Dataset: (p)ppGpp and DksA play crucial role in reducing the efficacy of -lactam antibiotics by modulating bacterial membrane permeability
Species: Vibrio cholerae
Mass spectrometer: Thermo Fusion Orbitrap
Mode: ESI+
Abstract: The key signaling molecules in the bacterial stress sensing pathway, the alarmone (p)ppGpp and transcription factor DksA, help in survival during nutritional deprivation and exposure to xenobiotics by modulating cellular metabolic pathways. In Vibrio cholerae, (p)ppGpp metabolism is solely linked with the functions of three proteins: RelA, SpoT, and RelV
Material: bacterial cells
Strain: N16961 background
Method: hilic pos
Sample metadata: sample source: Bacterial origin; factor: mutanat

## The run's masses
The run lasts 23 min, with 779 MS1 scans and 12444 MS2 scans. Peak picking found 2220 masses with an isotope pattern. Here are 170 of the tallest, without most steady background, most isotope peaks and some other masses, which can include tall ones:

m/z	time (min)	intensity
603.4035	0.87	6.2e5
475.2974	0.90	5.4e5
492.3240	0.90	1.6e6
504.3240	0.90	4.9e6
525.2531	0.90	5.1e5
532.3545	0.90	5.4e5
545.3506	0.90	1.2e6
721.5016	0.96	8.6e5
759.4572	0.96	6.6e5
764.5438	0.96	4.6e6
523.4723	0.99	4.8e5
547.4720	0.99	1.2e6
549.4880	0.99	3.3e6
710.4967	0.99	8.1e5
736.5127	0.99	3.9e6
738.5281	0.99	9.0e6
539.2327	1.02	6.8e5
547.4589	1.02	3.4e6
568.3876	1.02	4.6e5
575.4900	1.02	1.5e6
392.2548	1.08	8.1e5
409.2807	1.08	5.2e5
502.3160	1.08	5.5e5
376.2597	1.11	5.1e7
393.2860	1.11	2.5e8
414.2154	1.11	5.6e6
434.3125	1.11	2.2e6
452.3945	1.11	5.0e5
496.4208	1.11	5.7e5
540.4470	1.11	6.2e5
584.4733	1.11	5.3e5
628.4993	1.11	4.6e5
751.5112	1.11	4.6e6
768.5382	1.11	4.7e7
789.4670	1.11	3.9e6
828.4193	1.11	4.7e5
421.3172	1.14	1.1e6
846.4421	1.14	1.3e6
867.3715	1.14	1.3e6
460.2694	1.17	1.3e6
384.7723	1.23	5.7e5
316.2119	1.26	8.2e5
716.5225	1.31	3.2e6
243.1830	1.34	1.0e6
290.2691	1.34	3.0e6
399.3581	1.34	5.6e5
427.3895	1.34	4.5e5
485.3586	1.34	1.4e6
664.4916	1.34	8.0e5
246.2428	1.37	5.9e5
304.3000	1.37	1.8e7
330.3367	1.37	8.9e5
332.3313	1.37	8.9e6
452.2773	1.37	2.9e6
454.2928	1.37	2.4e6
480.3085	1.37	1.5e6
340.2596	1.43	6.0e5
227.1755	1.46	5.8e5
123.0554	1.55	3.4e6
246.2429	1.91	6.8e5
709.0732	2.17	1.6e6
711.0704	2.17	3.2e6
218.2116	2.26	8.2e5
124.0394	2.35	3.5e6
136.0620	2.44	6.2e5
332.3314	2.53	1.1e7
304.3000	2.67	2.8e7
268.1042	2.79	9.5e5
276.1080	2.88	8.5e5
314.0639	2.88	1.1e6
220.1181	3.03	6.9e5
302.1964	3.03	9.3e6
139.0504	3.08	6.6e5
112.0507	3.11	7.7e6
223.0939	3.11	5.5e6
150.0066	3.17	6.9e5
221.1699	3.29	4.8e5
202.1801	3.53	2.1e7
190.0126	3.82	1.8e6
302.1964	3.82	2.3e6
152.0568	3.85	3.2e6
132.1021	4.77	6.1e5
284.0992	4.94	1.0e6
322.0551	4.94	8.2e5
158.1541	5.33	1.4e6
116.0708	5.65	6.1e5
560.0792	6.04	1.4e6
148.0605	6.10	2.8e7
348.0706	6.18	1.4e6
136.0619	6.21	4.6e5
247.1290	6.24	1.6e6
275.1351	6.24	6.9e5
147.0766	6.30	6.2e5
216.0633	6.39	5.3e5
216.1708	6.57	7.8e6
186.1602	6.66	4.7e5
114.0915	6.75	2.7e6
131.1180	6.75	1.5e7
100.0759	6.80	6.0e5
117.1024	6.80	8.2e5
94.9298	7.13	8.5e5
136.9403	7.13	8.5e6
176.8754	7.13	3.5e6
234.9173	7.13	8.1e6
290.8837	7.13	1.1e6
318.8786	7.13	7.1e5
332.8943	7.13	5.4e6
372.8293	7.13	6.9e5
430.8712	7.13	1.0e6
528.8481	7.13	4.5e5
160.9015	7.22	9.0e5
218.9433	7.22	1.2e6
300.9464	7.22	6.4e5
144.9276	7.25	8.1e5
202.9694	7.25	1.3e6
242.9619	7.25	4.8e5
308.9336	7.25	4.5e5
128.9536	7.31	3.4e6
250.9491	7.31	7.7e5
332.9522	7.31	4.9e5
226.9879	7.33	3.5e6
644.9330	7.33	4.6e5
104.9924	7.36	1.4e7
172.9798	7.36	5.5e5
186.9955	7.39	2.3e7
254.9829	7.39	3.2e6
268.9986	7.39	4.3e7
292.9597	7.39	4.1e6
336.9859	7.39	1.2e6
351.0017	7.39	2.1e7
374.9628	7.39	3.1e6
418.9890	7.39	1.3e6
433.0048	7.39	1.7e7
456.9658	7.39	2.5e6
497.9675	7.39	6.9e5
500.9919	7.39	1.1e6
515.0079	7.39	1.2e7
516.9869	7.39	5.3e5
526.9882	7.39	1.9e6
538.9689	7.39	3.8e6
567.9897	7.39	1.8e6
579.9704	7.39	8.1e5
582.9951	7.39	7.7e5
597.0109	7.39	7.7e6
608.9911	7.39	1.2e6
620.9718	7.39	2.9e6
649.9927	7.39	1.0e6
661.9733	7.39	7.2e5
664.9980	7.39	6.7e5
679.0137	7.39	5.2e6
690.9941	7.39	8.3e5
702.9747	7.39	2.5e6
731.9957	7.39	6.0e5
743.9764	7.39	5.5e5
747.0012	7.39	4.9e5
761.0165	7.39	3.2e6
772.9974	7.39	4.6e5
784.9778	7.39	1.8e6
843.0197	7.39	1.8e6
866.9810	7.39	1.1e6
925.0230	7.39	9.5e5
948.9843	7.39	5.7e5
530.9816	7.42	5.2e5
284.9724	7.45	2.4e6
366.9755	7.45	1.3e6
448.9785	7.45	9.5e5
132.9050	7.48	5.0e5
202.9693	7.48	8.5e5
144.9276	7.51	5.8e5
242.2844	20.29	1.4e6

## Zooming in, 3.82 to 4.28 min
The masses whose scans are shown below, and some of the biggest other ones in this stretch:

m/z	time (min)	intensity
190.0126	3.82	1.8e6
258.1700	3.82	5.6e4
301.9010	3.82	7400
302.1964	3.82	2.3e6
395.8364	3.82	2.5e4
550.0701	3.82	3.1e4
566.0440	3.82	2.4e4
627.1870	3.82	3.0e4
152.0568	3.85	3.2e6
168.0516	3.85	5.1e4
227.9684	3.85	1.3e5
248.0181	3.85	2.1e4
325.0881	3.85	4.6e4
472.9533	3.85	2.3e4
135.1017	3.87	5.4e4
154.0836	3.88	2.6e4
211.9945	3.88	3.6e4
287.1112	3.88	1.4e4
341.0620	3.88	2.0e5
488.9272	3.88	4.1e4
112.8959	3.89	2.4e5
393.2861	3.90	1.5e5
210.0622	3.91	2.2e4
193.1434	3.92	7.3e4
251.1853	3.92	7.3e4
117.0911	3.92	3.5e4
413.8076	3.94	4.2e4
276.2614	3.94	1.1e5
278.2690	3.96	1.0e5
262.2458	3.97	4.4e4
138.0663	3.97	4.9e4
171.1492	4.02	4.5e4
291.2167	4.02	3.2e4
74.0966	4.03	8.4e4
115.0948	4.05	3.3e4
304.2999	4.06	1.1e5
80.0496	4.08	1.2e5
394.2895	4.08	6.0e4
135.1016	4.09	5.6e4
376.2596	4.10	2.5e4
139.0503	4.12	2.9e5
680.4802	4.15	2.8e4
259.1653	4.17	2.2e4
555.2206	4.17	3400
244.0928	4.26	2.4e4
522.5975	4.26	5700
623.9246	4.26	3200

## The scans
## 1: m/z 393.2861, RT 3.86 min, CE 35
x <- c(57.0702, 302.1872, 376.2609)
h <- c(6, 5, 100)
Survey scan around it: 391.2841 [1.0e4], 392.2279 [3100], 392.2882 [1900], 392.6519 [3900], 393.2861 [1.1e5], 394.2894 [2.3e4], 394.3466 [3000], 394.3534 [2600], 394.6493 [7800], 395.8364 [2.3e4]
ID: Tentatively CC(C)(C)C(=O)Nc1cc(NC(=O)C(C)(C)C)cc(NC(=O)C(C)(C)C)c1 or a related isomer (C21H33N3O3, [M+NH4]+).
Structure candidates for C21H33N3O3 [M+NH4]+, most likely first: CC(C)(C)C(=O)Nc1cc(NC(=O)C(C)(C)C)cc(NC(=O)C(C)(C)C)c1, p=0.36; none of these, p=0.64
Peak assignments: m/z 376.2609 C21H34N3O3+ loss of NH3; m/z 57.0702 C4H9+

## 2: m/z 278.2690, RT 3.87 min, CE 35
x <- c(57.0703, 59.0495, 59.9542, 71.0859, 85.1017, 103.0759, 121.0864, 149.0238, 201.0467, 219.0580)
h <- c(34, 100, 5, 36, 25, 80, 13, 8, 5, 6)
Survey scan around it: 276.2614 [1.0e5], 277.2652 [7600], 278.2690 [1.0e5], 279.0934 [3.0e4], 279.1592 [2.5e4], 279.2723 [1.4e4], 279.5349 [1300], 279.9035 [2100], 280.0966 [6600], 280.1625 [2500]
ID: Tentatively 1-[2-(2-methoxyethoxy)ethoxy]decane, CCCCCCCCCCOCCOCCOC or a related isomer (C15H32O3, [M+NH4]+).
Peak assignments: m/z 121.0864 C5H13O3+ loss of C10H23N; m/z 103.0759 C5H11O2+; m/z 85.1017 C6H13+; m/z 71.0859 C5H11+; m/z 59.0495 C3H7O+; m/z 57.0703 C4H9+

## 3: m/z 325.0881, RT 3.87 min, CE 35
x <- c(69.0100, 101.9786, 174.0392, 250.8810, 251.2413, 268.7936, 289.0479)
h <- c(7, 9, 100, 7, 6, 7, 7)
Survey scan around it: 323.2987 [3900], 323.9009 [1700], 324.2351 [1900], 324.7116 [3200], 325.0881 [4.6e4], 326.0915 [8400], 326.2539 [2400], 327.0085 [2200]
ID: Likely guanine, Nc1nc(O)c2[nH]cnc2n1 (C5H5N5O, [2M+Na]+). This ion alone may not settle the call.
Peak assignments: m/z 174.0392 C5H5N5NaO+ loss of C5H5N5O

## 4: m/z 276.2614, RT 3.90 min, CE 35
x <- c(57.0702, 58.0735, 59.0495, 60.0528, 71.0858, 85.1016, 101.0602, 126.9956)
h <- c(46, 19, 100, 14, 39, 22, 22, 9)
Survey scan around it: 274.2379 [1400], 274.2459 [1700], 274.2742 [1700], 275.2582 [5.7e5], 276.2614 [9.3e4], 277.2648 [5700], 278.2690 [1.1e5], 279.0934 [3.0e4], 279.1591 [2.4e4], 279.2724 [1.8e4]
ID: Ion C16H35O3+, likely [M+H]+ of C16H34O3; structure open. The selected precursor is its M+1 isotope peak.

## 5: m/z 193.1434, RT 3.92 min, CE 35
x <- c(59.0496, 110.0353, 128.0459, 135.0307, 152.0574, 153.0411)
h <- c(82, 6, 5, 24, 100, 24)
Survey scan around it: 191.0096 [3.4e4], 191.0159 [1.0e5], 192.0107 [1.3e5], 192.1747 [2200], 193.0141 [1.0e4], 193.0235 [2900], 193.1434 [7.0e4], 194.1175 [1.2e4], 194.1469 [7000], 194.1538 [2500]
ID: Ion C9H21O4+, likely [M+H]+ of C9H20O4; structure open. Some main peaks are unassigned, so the spectrum may be mixed.

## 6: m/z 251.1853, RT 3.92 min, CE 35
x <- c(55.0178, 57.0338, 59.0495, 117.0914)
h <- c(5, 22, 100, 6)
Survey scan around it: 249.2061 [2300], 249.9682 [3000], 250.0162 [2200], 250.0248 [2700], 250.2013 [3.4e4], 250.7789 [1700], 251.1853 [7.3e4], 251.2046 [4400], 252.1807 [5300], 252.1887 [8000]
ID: Tentatively Tetrapropylene glycol, CC(O)COC(C)COC(C)COC(C)CO or a related isomer (C12H26O5, [M+H]+).
Structure candidates for C12H26O5 [M+H]+, most likely first: Tetrapropylene glycol, CC(O)COC(C)COC(C)COC(C)CO, p=0.38; CC(O)COCC(C)OC(C)COCC(C)O, p=0.07; 1-[2-[2-(2-hydroxypropoxy)propoxy]propoxy]propan-2-ol, CC(O)COCC(C)OCC(C)OCC(C)O, p=0.06; 3-[3-[3-(3-hydroxypropoxy)propoxy]propoxy]propan-1-ol, OCCCOCCCOCCCOCCCO, p=0.04; none of these, p=0.45
Peak assignments: m/z 117.0914 C6H13O2+ loss of C6H14O3; m/z 59.0495 C3H7O+ loss of C9H20O4; m/z 57.0338 C3H5O+; m/z 55.0178 C3H3O+

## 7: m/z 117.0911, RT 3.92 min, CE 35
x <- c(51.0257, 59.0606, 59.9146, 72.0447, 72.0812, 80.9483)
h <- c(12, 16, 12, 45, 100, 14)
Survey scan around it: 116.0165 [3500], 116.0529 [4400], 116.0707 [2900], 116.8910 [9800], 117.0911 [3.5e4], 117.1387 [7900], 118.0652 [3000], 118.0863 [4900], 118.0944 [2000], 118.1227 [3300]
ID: Tentative composition C6H13O2+. Possibly formed in the source. Some main peaks are unassigned, so the spectrum may be mixed.

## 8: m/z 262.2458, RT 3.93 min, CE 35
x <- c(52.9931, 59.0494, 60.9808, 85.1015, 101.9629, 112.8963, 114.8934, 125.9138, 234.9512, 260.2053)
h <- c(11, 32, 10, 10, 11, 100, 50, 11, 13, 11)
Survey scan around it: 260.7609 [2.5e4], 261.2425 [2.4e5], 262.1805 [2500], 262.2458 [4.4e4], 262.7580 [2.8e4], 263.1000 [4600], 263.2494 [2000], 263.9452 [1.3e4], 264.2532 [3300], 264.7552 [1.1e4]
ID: Composition C15H33O3+; not identified further. The selected precursor is its M+1 isotope peak.

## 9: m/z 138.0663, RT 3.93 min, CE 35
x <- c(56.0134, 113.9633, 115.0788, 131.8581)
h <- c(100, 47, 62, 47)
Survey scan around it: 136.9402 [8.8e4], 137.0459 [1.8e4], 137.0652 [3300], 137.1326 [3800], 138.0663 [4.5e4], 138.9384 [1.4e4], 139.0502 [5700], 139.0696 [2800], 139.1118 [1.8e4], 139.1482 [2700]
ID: Ion C6H8N3O+, likely [M+H]+ of C6H7N3O; structure open. Some main peaks are unassigned, so the spectrum may be mixed.

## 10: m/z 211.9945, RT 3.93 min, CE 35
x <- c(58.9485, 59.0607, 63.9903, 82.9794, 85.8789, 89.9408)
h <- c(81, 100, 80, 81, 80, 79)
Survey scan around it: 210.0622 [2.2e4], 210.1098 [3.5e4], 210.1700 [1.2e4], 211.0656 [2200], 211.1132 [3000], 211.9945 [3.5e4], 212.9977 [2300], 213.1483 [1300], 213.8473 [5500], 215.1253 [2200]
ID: Likely inorganic or metal-containing ion.

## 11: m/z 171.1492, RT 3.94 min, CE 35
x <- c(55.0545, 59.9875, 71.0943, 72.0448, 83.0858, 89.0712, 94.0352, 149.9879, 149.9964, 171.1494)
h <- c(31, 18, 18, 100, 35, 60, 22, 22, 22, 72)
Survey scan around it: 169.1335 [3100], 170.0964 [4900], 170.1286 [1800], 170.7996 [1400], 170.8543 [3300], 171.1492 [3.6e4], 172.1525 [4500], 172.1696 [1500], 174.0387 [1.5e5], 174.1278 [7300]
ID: Tentatively 3-Cyclohexyl-1,1-dimethylurea, CN(C)C(=O)NC1CCCCC1 (C9H18N2O, [M+H]+). A better scan would help confirm this.
Structure candidates for C9H18N2O [M+H]+, most likely first: 3-Cyclohexyl-1,1-dimethylurea, CN(C)C(=O)NC1CCCCC1, p=0.56; N,N,4,4,6-pentamethyl-5,6-dihydro-1,3-oxazin-2-amine, CC1CC(C)(C)N=C(N(C)C)O1, p=0.04; none of these, p=0.40
Peak assignments: m/z 171.1494 precursor; m/z 89.0712 C3H9N2O+ loss of C6H10; m/z 83.0858 C6H11+ loss of C3H8N2O; m/z 72.0448 C3H6NO+ loss of C6H13N; m/z 55.0545 C4H7+ loss of C5H12N2O

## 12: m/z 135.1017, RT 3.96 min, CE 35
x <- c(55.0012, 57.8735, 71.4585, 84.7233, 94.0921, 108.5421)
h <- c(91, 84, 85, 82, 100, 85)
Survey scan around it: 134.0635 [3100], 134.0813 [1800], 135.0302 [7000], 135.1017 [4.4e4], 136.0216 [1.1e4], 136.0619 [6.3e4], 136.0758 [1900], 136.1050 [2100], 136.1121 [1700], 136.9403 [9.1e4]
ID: Composition C6H15O3+; not identified further. A better scan would help confirm this. Some main peaks are unassigned, so the spectrum may be mixed.

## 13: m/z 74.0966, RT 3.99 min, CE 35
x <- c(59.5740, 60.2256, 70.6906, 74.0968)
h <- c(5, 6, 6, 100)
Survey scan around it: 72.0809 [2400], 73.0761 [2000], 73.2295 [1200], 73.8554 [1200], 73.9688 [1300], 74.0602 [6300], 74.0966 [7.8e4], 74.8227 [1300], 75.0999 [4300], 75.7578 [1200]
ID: Tentative composition C4H12N+. A better scan would help confirm this.

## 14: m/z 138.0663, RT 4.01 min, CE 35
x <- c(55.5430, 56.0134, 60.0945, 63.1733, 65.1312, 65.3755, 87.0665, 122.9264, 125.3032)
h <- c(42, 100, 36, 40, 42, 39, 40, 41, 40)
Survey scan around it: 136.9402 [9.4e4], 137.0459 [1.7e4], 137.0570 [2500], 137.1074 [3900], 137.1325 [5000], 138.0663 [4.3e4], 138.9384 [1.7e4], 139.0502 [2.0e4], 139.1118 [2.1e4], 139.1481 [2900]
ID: Composition C6H8N3O+; not identified further. Some main peaks are unassigned, so the spectrum may be mixed.

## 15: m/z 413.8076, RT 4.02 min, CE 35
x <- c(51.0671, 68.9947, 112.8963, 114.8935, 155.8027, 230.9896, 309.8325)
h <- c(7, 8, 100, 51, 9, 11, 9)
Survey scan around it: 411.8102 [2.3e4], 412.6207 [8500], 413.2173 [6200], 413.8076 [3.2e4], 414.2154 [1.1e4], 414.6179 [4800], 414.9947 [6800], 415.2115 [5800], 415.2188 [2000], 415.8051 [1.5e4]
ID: Likely inorganic or metal-containing ion.

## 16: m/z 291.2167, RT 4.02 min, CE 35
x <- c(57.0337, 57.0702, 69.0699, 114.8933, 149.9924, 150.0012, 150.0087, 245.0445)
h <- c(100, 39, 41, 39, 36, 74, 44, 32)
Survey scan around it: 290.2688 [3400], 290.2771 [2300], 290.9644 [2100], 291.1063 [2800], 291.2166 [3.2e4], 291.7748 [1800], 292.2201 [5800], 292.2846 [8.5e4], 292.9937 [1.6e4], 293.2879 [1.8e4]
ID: Tentatively the lipid MG 12:0;O (C15H30O5, [M+H]+).

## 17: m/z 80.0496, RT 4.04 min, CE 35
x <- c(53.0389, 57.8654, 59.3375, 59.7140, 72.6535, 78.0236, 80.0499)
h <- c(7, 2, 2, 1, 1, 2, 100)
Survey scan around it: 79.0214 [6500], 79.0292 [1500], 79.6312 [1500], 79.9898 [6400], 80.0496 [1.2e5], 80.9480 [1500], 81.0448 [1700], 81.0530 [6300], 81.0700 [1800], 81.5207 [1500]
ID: Composition C5H6N+; not identified further. A better scan would help confirm this.

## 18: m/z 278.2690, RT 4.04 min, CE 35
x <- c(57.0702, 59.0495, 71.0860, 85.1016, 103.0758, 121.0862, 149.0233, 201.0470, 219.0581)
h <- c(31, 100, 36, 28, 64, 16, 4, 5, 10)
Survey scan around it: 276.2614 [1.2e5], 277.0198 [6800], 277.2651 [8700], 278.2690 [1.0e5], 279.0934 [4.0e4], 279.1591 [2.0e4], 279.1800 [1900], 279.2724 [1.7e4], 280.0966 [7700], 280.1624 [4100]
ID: Tentatively 1-[2-(2-methoxyethoxy)ethoxy]decane, CCCCCCCCCCOCCOCCOC or a related isomer (C15H32O3, [M+NH4]+).
Peak assignments: m/z 121.0862 C5H13O3+ loss of C10H23N; m/z 103.0758 C5H11O2+; m/z 85.1016 C6H13+; m/z 71.0860 C5H11+; m/z 59.0495 C3H7O+; m/z 57.0702 C4H9+

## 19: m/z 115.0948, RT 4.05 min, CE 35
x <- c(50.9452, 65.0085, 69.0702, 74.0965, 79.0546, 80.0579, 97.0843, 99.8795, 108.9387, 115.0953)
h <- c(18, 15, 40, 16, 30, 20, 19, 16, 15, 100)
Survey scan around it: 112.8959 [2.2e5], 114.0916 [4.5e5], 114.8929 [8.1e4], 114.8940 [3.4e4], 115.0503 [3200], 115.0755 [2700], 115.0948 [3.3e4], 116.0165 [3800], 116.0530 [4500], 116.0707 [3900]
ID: Composition C6H12NO+; not identified further. The selected precursor is its M+1 isotope peak. The spectrum may be mixed.

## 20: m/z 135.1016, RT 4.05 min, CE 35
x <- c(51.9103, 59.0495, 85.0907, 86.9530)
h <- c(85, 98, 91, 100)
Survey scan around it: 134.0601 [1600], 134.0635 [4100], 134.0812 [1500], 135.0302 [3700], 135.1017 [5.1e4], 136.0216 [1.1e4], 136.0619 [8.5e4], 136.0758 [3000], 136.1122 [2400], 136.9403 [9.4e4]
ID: Ion C6H15O3+, likely [M+H]+ of C6H14O3; structure open. Some main peaks are unassigned, so the spectrum may be mixed.

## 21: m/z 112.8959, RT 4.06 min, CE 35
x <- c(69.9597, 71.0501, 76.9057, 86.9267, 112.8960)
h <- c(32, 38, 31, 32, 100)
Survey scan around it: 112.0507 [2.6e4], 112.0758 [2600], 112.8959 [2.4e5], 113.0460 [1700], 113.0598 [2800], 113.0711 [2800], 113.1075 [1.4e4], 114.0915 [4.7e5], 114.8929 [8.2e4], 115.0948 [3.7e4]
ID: Likely inorganic or metal-containing ion.

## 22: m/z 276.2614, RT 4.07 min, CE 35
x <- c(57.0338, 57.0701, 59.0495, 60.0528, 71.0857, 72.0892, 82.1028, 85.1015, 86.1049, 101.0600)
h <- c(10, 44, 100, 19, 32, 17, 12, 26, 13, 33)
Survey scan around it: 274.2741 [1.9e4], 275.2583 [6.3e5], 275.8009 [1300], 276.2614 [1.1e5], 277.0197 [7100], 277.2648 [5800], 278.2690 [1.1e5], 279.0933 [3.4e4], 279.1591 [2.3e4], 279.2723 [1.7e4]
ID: Ion C16H35O3+, likely [M+H]+ of C16H34O3; structure open. The selected precursor is its M+1 isotope peak.

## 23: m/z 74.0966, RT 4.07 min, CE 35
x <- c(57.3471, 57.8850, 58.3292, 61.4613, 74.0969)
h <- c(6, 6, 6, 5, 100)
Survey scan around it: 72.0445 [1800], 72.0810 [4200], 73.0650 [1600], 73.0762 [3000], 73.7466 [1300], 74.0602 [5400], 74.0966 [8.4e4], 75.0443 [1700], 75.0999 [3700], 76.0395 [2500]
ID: Tentative composition C4H12N+. A better scan would help confirm this.

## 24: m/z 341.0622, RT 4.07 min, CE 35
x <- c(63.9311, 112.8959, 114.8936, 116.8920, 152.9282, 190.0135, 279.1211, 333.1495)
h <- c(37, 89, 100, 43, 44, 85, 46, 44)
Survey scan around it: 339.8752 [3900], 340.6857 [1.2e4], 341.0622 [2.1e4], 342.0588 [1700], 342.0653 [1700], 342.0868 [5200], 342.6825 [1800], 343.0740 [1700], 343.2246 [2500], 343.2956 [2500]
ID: This mass peaks at the same time as that of scan 3, and together they fit one molecule, C5H5N5O, as [2M+Na]+ there and [2M+K]+ here. Going by this scan only: Likely inorganic or metal-containing ion.

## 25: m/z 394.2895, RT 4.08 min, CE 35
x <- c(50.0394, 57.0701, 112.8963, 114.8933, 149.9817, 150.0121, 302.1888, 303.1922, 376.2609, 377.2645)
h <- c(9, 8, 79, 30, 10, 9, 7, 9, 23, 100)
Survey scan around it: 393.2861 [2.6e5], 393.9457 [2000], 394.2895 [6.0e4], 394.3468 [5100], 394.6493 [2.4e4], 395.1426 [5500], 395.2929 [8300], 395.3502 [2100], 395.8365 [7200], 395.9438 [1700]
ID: Tentative composition C21H37N4O3+. The selected precursor is its M+1 isotope peak.

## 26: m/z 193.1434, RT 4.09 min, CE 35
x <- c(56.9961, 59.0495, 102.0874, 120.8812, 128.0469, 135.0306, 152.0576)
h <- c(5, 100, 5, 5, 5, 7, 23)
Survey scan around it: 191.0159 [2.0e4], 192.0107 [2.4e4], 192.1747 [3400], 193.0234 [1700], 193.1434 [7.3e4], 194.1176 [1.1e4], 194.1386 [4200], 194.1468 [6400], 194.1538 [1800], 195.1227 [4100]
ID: Ion C9H21O4+, likely [M+H]+ of C9H20O4; structure open.
Structure candidates for C9H20O4 [M+H]+, most likely first: 2-[2-(2-hydroxypropoxy)propoxy]propan-1-ol, CC(O)COC(C)COC(C)CO, p=0.09; 1-[2-(2-hydroxypropoxy)propoxy]propan-2-ol, CC(O)COCC(C)OCC(C)O, p=0.04; none of these, p=0.87
Peak assignments: m/z 59.0495 C3H7O+ loss of C6H14O3

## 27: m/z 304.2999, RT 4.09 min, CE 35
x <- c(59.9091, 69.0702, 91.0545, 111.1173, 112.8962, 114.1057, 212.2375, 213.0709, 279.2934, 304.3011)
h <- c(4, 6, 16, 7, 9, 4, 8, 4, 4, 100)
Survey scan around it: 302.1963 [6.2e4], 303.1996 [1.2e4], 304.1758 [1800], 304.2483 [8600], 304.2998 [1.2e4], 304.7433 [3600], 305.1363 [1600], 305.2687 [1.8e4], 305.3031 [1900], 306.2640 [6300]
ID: Tentative composition C21H38N+. A better scan would help confirm this. The spectrum may be mixed.
Peak assignments: m/z 304.3011 precursor; m/z 212.2375 C14H30N+ loss of C7H8; m/z 111.1173 C8H15+ loss of C13H23N; m/z 91.0545 C7H7+; m/z 69.0702 C5H9+

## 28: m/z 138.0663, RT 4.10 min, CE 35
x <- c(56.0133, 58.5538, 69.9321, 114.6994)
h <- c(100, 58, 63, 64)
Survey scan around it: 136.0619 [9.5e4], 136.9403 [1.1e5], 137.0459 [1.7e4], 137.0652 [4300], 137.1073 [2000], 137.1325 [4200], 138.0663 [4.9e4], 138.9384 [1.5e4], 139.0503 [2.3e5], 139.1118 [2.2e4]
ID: Ion C6H8N3O+, likely [M+H]+ of C6H7N3O; structure open. Some main peaks are unassigned, so the spectrum may be mixed.

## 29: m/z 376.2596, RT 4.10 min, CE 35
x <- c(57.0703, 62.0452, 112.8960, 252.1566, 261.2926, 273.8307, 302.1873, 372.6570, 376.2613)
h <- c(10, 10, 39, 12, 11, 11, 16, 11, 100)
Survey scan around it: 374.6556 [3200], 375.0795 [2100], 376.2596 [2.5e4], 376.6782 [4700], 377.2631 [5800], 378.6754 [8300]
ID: Tentative composition C21H34N3O3+. This ion alone may not settle the call.

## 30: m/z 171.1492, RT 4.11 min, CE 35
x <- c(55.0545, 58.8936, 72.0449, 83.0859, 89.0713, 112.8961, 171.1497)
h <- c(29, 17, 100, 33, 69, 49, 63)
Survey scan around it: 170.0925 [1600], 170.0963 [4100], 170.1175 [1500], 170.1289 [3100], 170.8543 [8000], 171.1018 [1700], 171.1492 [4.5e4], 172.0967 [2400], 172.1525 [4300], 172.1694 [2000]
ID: Tentatively 3-Cyclohexyl-1,1-dimethylurea, CN(C)C(=O)NC1CCCCC1 (C9H18N2O, [M+H]+).
Structure candidates for C9H18N2O [M+H]+, most likely first: 3-Cyclohexyl-1,1-dimethylurea, CN(C)C(=O)NC1CCCCC1, p=0.60; N,N,4,4,6-pentamethyl-5,6-dihydro-1,3-oxazin-2-amine, CC1CC(C)(C)N=C(N(C)C)O1, p=0.05; none of these, p=0.35
Peak assignments: m/z 171.1497 precursor; m/z 89.0713 C3H9N2O+ loss of C6H10; m/z 83.0859 C6H11+ loss of C3H8N2O; m/z 72.0449 C3H6NO+ loss of C6H13N; m/z 55.0545 C4H7+ loss of C5H12N2O

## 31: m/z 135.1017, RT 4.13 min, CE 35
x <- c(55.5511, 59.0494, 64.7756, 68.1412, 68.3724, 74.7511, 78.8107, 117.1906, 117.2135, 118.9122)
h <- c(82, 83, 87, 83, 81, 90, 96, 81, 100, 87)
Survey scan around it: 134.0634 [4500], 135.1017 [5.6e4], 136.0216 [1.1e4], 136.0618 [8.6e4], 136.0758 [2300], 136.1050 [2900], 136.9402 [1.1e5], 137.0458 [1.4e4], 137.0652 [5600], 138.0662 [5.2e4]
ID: Composition C6H15O3+; not identified further. A better scan would help confirm this. Some main peaks are unassigned, so the spectrum may be mixed.

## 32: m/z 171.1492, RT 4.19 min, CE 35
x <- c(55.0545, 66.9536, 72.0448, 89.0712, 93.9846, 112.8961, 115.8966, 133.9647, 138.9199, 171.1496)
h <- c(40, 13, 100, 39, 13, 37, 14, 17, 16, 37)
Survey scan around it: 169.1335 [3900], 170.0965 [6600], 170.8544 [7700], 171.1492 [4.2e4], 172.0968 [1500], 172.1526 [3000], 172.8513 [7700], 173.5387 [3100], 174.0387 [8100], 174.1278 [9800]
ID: Tentatively 3-Cyclohexyl-1,1-dimethylurea, CN(C)C(=O)NC1CCCCC1 (C9H18N2O, [M+H]+). A better scan would help confirm this.
Structure candidates for C9H18N2O [M+H]+, most likely first: 3-Cyclohexyl-1,1-dimethylurea, CN(C)C(=O)NC1CCCCC1, p=0.56; N,N,4,4,6-pentamethyl-5,6-dihydro-1,3-oxazin-2-amine, CC1CC(C)(C)N=C(N(C)C)O1, p=0.04; none of these, p=0.40
Peak assignments: m/z 171.1496 precursor; m/z 89.0712 C3H9N2O+ loss of C6H10; m/z 72.0448 C3H6NO+ loss of C6H13N; m/z 55.0545 C4H7+ loss of C5H12N2O

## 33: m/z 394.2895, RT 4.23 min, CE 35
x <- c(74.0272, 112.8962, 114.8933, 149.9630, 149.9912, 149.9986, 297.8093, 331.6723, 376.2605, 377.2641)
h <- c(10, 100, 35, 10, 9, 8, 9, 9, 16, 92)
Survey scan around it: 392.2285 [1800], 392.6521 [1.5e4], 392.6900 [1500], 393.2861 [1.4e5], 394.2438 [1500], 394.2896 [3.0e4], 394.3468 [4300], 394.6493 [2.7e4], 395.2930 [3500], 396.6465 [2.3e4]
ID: Tentative composition C21H37N4O3+. The selected precursor is its M+1 isotope peak. The spectrum may be mixed.

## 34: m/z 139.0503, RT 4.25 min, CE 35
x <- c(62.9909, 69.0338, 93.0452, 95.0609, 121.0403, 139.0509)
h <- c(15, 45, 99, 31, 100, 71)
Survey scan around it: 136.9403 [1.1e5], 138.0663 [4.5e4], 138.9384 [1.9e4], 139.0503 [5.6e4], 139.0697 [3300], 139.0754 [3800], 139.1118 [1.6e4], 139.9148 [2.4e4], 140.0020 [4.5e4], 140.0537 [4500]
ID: Tentatively Urocanic acid, O=C(O)C=Cc1cnc[nH]1 or a related isomer (C6H6N2O2, [M+H]+).
Structure candidates for C6H6N2O2 [M+H]+, most likely first: Urocanic acid, O=C(O)C=Cc1cnc[nH]1, p=0.43; 2-aminonicotinic acid, Nc1ncccc1C(=O)O, p=0.04; none of these, p=0.53
Peak assignments: m/z 139.0509 precursor; m/z 121.0403 C6H5N2O+ loss of H2O; m/z 95.0609 C5H7N2+ loss of CO2; m/z 93.0452 C5H5N2+ loss of CH2O2; m/z 69.0338 C4H5O+ loss of C2H2N2O

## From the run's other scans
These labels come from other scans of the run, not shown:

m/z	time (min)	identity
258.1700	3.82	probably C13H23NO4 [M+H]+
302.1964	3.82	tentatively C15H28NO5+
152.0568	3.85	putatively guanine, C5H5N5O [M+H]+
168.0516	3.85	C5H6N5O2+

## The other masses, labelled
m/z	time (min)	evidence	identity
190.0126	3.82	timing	probably [M+K]+ of the molecule that gives 152.0568 (putatively guanine)
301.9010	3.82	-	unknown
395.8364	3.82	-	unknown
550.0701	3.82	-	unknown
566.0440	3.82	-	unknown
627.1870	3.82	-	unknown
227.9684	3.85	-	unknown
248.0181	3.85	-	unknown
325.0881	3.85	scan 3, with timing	probably [2M+Na]+ of the molecule that gives 152.0568 (putatively guanine)
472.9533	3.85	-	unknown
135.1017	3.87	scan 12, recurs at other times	probably C6H15O3+ (the spectrum may be mixed) (perhaps background, or a peak's tail)
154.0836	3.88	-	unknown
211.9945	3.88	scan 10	probably an inorganic or metal-containing ion
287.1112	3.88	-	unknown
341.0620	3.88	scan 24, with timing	probably [2M+K]+ of the molecule that gives 152.0568 (putatively guanine)
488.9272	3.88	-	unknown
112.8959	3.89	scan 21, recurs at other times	probably an inorganic or metal-containing ion (perhaps background, or a peak's tail)
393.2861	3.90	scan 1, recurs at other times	tentatively CC(C)(C)C(=O)Nc1cc(NC(=O)C(C)(C)C)cc(NC(=O)C(C)(C)C)c1 or an isomer, C21H33N3O3 [M+NH4]+, usually a lab contaminant (perhaps background, or a peak's tail)
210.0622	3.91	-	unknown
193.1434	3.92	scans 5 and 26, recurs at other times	probably C9H20O4 [M+H]+ (the spectrum may be mixed) (perhaps background, or a peak's tail)
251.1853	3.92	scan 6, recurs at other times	tentatively Tetrapropylene glycol or an isomer, C12H26O5 [M+H]+, usually a lab contaminant (perhaps background, or a peak's tail)
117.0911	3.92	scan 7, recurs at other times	tentatively C6H13O2+ (the spectrum may be mixed) (perhaps background, or a peak's tail)
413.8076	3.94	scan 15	probably an inorganic or metal-containing ion
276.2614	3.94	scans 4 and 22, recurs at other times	perhaps an isotope peak of C16H35O3+ (perhaps background, or a peak's tail)
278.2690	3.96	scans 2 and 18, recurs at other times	tentatively 1-[2-(2-methoxyethoxy)ethoxy]decane or an isomer, C15H32O3 [M+NH4]+, usually a lab contaminant (perhaps background, or a peak's tail)
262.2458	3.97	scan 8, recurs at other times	perhaps an isotope peak of C15H33O3+ (perhaps background, or a peak's tail)
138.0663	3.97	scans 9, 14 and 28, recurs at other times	probably C6H7N3O [M+H]+ (the spectrum may be mixed) (perhaps background, or a peak's tail)
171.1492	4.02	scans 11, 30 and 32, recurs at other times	tentatively 3-Cyclohexyl-1,1-dimethylurea, C9H18N2O [M+H]+ (perhaps background, or a peak's tail)
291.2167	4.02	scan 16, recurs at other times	tentatively MG 12:0;O, C15H30O5 [M+H]+ (perhaps background, or a peak's tail)
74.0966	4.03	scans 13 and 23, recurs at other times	tentatively C4H12N+ (perhaps background, or a peak's tail)
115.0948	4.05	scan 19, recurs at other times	perhaps an isotope peak of C6H12NO+ (perhaps background, or a peak's tail)
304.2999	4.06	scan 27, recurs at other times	tentatively C21H38N+ (the spectrum may be mixed) (perhaps background, or a peak's tail)
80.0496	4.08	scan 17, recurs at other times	probably C5H6N+ (perhaps background, or a peak's tail)
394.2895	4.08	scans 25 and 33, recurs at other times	perhaps an isotope peak of C21H37N4O3+ (perhaps background, or a peak's tail)
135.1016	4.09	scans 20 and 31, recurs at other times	probably C6H14O3 [M+H]+ (the spectrum may be mixed) (perhaps background, or a peak's tail)
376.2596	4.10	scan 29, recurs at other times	tentatively C21H34N3O3+ (perhaps background, or a peak's tail)
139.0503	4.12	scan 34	tentatively Urocanic acid or an isomer, C6H6N2O2 [M+H]+
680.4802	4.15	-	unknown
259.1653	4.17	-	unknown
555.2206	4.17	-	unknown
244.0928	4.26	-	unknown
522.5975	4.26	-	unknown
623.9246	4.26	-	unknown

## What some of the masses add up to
- At 3.85 min, 4 masses probably come from one molecule, putatively guanine (C5H5N5O): 152.0568 [M+H]+, 190.0126 [M+K]+, 325.0881 [2M+Na]+ and 341.0620 [2M+K]+.